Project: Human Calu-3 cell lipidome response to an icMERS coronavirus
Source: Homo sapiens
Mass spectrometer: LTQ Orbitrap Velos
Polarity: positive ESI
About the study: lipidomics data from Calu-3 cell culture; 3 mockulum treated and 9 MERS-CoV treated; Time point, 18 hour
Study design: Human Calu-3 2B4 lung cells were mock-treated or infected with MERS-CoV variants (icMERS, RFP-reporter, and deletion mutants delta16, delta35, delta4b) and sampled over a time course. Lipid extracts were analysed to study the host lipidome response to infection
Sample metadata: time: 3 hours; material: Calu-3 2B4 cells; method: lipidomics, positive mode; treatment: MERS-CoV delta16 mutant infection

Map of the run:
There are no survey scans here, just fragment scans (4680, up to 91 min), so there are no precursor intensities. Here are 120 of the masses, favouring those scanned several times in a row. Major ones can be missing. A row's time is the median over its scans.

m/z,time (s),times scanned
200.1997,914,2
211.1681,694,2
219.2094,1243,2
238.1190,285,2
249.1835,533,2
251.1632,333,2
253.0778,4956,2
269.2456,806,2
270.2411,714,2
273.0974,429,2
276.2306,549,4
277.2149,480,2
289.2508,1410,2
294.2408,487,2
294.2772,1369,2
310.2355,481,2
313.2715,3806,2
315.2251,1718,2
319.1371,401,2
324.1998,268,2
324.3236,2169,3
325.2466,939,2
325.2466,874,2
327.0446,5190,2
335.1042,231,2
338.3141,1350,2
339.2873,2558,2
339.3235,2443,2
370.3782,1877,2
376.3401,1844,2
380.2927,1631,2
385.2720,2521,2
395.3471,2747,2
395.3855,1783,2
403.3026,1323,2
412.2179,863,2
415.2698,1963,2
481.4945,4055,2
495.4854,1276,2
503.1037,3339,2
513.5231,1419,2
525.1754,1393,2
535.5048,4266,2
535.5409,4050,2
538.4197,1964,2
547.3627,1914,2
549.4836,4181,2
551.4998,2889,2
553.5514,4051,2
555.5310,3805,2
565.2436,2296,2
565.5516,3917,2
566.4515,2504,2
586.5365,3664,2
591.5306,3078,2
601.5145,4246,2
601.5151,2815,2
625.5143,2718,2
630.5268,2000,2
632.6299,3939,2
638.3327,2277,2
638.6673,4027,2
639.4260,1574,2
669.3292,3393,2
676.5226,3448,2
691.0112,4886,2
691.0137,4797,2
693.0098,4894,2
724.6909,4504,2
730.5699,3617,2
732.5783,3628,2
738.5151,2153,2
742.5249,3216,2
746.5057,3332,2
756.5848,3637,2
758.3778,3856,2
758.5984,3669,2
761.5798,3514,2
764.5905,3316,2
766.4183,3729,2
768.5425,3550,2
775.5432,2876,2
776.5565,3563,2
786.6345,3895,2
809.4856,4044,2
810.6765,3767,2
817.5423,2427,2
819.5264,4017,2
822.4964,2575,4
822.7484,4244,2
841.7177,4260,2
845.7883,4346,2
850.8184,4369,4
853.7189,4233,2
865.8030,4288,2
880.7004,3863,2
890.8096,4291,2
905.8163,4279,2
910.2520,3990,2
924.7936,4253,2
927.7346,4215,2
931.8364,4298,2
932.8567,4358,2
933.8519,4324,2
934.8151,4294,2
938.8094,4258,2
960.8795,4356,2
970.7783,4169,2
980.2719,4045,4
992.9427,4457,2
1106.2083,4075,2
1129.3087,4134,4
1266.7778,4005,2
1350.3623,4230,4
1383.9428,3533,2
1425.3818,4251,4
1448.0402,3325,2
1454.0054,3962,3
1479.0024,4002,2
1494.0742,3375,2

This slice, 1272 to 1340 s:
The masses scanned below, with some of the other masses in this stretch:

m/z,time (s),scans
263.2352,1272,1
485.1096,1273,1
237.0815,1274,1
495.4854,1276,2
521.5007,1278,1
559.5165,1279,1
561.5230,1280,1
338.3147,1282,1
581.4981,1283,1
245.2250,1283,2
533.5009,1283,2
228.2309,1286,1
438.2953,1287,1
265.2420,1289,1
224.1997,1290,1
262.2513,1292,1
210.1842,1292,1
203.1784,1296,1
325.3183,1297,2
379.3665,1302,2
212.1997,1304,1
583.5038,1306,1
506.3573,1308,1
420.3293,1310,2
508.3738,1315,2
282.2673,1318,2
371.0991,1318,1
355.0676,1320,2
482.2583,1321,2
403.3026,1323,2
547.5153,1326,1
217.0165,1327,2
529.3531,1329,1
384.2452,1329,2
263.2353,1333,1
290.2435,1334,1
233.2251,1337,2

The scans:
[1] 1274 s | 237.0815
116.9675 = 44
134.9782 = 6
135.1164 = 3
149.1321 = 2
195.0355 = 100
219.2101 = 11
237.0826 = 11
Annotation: Likely inorganic or metal-containing ion. Estimated probability 0.93.

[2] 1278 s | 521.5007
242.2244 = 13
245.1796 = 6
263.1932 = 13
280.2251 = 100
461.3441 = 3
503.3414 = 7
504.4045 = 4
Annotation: Candidate ion formulas, none certain: C33H65N2O2+ 0.19.

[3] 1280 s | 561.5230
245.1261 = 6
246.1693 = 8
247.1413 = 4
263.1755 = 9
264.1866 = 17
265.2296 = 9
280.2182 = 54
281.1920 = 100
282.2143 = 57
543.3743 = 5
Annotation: Best ion formula, uncertain: C36H67N2O2+. What was isolated is the M+2 isotope of that ion.

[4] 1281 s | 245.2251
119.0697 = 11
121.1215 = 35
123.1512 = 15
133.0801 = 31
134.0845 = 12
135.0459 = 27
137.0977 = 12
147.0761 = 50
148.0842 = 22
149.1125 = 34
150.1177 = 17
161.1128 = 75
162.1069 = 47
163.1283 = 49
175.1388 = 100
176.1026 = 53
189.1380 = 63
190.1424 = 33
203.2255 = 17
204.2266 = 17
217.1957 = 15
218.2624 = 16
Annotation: Losses from the precursor: C2H4 to 217.1957.

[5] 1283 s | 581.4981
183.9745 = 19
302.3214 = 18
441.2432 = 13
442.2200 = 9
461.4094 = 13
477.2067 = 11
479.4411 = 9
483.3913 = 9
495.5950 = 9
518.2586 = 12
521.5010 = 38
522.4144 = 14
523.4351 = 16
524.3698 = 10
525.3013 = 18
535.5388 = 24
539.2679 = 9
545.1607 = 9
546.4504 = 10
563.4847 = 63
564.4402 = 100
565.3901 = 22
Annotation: Best ion formula, uncertain: C36H66N2NaO2+. This ion alone may not settle the call.

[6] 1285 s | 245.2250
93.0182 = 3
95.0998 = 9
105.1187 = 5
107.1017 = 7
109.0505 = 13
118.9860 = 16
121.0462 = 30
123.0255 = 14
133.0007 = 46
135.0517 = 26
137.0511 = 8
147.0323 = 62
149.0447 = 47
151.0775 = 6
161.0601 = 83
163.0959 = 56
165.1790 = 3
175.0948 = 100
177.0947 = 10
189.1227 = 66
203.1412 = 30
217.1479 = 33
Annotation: Best ion formula, uncertain: C18H29+. This ion alone may not settle the call. Much of the strong signal is not assigned to this ion.

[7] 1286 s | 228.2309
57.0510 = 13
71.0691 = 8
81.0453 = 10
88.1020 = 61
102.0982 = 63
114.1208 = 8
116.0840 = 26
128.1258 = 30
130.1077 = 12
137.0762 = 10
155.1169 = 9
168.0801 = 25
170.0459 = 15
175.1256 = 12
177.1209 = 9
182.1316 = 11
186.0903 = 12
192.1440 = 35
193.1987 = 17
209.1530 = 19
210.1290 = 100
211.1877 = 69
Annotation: Best ion formula, uncertain: C14H30NO+. A better scan would help confirm this. Much of the strong signal is not assigned to this ion.

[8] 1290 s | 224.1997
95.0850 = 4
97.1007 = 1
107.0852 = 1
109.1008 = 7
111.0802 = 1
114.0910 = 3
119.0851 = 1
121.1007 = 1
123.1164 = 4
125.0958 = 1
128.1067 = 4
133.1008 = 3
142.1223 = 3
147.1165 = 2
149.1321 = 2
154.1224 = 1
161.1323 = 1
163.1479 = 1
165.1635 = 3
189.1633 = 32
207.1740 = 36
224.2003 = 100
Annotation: Tentatively the lipid FA 14:2 amide (C14H25NO, [M+H]+). Estimated probability 0.75.
Fragment ions: 224.2003 C14H26NO+ precursor; 207.1740 C14H23O+ (NH3 lost); 189.1633 C14H21+ (H2O + NH3 lost); 165.1635 C12H21+ (C2H5NO lost); 163.1479 C12H19+ (C2H7NO lost); 149.1321 C11H17+ (C3H9NO lost); 147.1165 C11H15+; 142.1223 C8H16NO+ (C6H10 lost); 128.1067 C7H14NO+ (C7H12 lost); 123.1164 C9H15+; 114.0910 C6H12NO+; 109.1008 C8H13+; 95.0850 C7H11+

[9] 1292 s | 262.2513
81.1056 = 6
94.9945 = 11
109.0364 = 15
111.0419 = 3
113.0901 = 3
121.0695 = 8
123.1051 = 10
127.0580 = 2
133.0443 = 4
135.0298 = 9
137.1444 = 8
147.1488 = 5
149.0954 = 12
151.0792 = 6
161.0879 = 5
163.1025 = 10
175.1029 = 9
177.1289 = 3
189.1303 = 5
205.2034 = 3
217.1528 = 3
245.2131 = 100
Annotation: Best ion formula, uncertain: C18H32N+.

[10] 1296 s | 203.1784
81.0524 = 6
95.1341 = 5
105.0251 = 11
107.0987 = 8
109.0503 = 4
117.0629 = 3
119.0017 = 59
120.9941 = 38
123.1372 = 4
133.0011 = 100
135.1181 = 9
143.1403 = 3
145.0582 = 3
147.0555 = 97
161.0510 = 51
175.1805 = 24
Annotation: Best ion formula, uncertain: C15H23+. A better scan would help confirm this. Much of the strong signal is not assigned to this ion.

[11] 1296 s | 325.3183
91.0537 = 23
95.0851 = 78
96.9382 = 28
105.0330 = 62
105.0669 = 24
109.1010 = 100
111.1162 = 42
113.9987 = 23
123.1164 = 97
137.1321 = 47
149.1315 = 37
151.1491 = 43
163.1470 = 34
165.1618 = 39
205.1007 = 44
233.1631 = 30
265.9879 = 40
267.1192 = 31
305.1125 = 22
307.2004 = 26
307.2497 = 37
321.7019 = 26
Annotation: Best ion formula, uncertain: C20H41N2O+. A better scan would help confirm this.

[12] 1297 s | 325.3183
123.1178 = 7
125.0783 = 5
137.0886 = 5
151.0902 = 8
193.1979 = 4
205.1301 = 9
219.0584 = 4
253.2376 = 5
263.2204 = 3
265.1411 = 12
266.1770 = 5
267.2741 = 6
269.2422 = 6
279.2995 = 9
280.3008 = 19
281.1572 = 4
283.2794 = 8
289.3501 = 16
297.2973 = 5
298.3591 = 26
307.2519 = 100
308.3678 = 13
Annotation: Best ion formula, uncertain: C20H41N2O+. A better scan would help confirm this.

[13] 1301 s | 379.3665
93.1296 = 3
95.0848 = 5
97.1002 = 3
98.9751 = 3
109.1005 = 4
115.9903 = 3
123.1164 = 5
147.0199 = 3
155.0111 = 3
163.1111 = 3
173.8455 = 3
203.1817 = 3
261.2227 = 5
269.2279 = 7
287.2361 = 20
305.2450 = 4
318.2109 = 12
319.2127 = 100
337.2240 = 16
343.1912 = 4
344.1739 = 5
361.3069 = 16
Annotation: Best ion formula, uncertain: C24H47N2O+. A better scan would help confirm this.

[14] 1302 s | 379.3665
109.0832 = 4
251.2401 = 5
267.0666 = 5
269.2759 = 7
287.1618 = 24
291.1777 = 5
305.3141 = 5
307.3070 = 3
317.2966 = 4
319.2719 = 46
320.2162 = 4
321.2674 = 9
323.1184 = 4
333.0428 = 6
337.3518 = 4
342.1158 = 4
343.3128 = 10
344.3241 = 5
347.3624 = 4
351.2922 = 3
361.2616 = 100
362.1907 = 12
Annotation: Best ion formula, uncertain: C24H47N2O+. A better scan would help confirm this. Much of the strong signal is not assigned to this ion.

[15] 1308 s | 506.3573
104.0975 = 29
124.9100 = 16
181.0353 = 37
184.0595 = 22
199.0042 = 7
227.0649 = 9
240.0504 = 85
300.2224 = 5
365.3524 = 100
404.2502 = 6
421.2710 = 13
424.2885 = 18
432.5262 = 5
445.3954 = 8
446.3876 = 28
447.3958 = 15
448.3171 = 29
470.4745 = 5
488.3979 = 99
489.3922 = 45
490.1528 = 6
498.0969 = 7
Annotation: Best ion formula, uncertain: C26H53NO6P+. A better scan would help confirm this.

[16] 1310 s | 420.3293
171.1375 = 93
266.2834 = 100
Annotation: Best ion formula, uncertain: C22H46NO6+. Estimated probability 0.65.
Fragment ions: 266.2834 C18H36N+; 171.1375 C10H19O2+

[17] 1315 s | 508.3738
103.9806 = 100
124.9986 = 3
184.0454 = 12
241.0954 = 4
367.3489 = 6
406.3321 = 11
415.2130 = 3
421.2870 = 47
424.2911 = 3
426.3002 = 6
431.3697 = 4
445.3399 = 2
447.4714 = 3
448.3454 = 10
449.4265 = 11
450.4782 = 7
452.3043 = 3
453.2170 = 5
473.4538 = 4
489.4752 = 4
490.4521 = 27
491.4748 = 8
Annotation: Best ion formula, uncertain: C26H55NO6P+. Estimated probability 0.53.
Fragment ions: 406.3321 C25H44NO3+

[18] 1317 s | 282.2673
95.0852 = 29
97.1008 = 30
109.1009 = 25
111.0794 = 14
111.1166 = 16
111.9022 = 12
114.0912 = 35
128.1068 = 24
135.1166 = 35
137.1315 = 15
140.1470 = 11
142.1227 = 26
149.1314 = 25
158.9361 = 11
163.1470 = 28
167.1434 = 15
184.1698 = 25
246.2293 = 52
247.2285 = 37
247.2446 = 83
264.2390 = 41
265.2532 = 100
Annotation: Unassigned.

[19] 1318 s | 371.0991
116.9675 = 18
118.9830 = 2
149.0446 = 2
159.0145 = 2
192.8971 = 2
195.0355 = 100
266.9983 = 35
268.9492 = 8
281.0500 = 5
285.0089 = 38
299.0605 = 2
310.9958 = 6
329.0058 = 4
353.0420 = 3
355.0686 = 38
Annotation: Likely siloxane background ion. Estimated probability 0.95.

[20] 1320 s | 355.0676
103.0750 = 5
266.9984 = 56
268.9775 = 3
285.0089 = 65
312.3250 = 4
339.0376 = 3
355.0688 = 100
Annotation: Likely siloxane background ion. Estimated probability 0.95.

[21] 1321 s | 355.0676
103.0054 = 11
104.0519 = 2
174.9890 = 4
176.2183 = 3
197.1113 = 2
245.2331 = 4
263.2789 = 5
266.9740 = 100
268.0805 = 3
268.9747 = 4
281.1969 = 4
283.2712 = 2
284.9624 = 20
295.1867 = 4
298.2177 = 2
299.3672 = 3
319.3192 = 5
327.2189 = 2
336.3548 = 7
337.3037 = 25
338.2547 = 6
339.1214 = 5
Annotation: Likely siloxane background ion. A better scan would help confirm this. Estimated probability 0.93.

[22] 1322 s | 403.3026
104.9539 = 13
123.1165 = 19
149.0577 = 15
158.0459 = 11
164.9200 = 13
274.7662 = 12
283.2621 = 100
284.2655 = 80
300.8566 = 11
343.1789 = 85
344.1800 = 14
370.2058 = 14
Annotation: Best ion formula, uncertain: C22H43O6+. A better scan would help confirm this.

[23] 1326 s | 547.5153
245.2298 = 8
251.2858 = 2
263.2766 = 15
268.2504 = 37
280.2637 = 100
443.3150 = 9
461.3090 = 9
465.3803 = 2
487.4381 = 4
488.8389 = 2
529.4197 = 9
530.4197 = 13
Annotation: Candidate ion formulas, none certain: C35H67N2O2+ 0.24.

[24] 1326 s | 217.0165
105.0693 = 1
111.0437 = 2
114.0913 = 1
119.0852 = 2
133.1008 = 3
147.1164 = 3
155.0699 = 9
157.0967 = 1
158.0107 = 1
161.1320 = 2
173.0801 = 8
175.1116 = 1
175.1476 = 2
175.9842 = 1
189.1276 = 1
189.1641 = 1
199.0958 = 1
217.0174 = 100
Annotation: Small ions: 111.0437 C6H7O2+.

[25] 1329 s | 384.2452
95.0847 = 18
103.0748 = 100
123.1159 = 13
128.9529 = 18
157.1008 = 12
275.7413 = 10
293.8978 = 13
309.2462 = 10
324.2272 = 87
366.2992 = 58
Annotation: Small ions: 157.1008 C12H13+, 123.1159 C9H15+, 95.0847 C7H11+.

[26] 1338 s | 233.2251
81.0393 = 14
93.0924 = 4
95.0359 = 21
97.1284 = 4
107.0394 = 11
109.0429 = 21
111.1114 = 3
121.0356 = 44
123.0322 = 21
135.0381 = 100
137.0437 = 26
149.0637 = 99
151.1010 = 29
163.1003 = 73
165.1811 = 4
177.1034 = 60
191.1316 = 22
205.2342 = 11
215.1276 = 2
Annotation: Ion formula C17H29+; adduct and structure open. A better scan would help confirm this. Much of the strong signal is not assigned to this ion.

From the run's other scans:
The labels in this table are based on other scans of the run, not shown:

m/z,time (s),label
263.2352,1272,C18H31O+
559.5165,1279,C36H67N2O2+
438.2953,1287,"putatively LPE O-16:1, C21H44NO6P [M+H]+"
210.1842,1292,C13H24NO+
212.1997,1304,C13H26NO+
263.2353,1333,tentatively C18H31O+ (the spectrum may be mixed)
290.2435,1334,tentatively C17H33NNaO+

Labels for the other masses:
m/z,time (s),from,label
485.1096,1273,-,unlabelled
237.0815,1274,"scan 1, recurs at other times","probably an inorganic or metal-containing ion (perhaps background, or a peak's tail)"
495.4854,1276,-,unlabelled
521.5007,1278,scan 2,unlabelled
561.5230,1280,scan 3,perhaps an isotope peak of C36H67N2O2+
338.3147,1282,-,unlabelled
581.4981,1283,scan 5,tentatively C36H66N2NaO2+
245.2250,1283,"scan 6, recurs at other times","tentatively C18H29+ (the spectrum may be mixed) (perhaps background, or a peak's tail)"
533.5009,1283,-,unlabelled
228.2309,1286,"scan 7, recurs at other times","tentatively C14H30NO+ (the spectrum may be mixed) (perhaps background, or a peak's tail)"
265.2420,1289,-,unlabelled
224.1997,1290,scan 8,"tentatively FA 14:2 amide, C14H25NO [M+H]+"
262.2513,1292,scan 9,tentatively C18H32N+
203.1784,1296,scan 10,tentatively C15H23+ (the spectrum may be mixed)
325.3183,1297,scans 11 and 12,tentatively C20H41N2O+
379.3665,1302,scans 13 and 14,tentatively C24H47N2O+
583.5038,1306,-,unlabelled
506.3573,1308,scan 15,tentatively C26H53NO6P+
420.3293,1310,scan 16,tentatively C22H46NO6+
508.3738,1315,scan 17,tentatively C26H55NO6P+
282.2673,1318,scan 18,unlabelled
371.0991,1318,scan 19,probably a siloxane background ion
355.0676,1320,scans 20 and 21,probably a siloxane background ion
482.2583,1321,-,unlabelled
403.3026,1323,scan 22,tentatively C22H43O6+
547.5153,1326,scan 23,unlabelled
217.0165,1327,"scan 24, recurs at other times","unlabelled (perhaps background, or a peak's tail)"
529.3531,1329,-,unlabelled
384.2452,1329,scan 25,unlabelled
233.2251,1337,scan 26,probably C17H29+ (the spectrum may be mixed)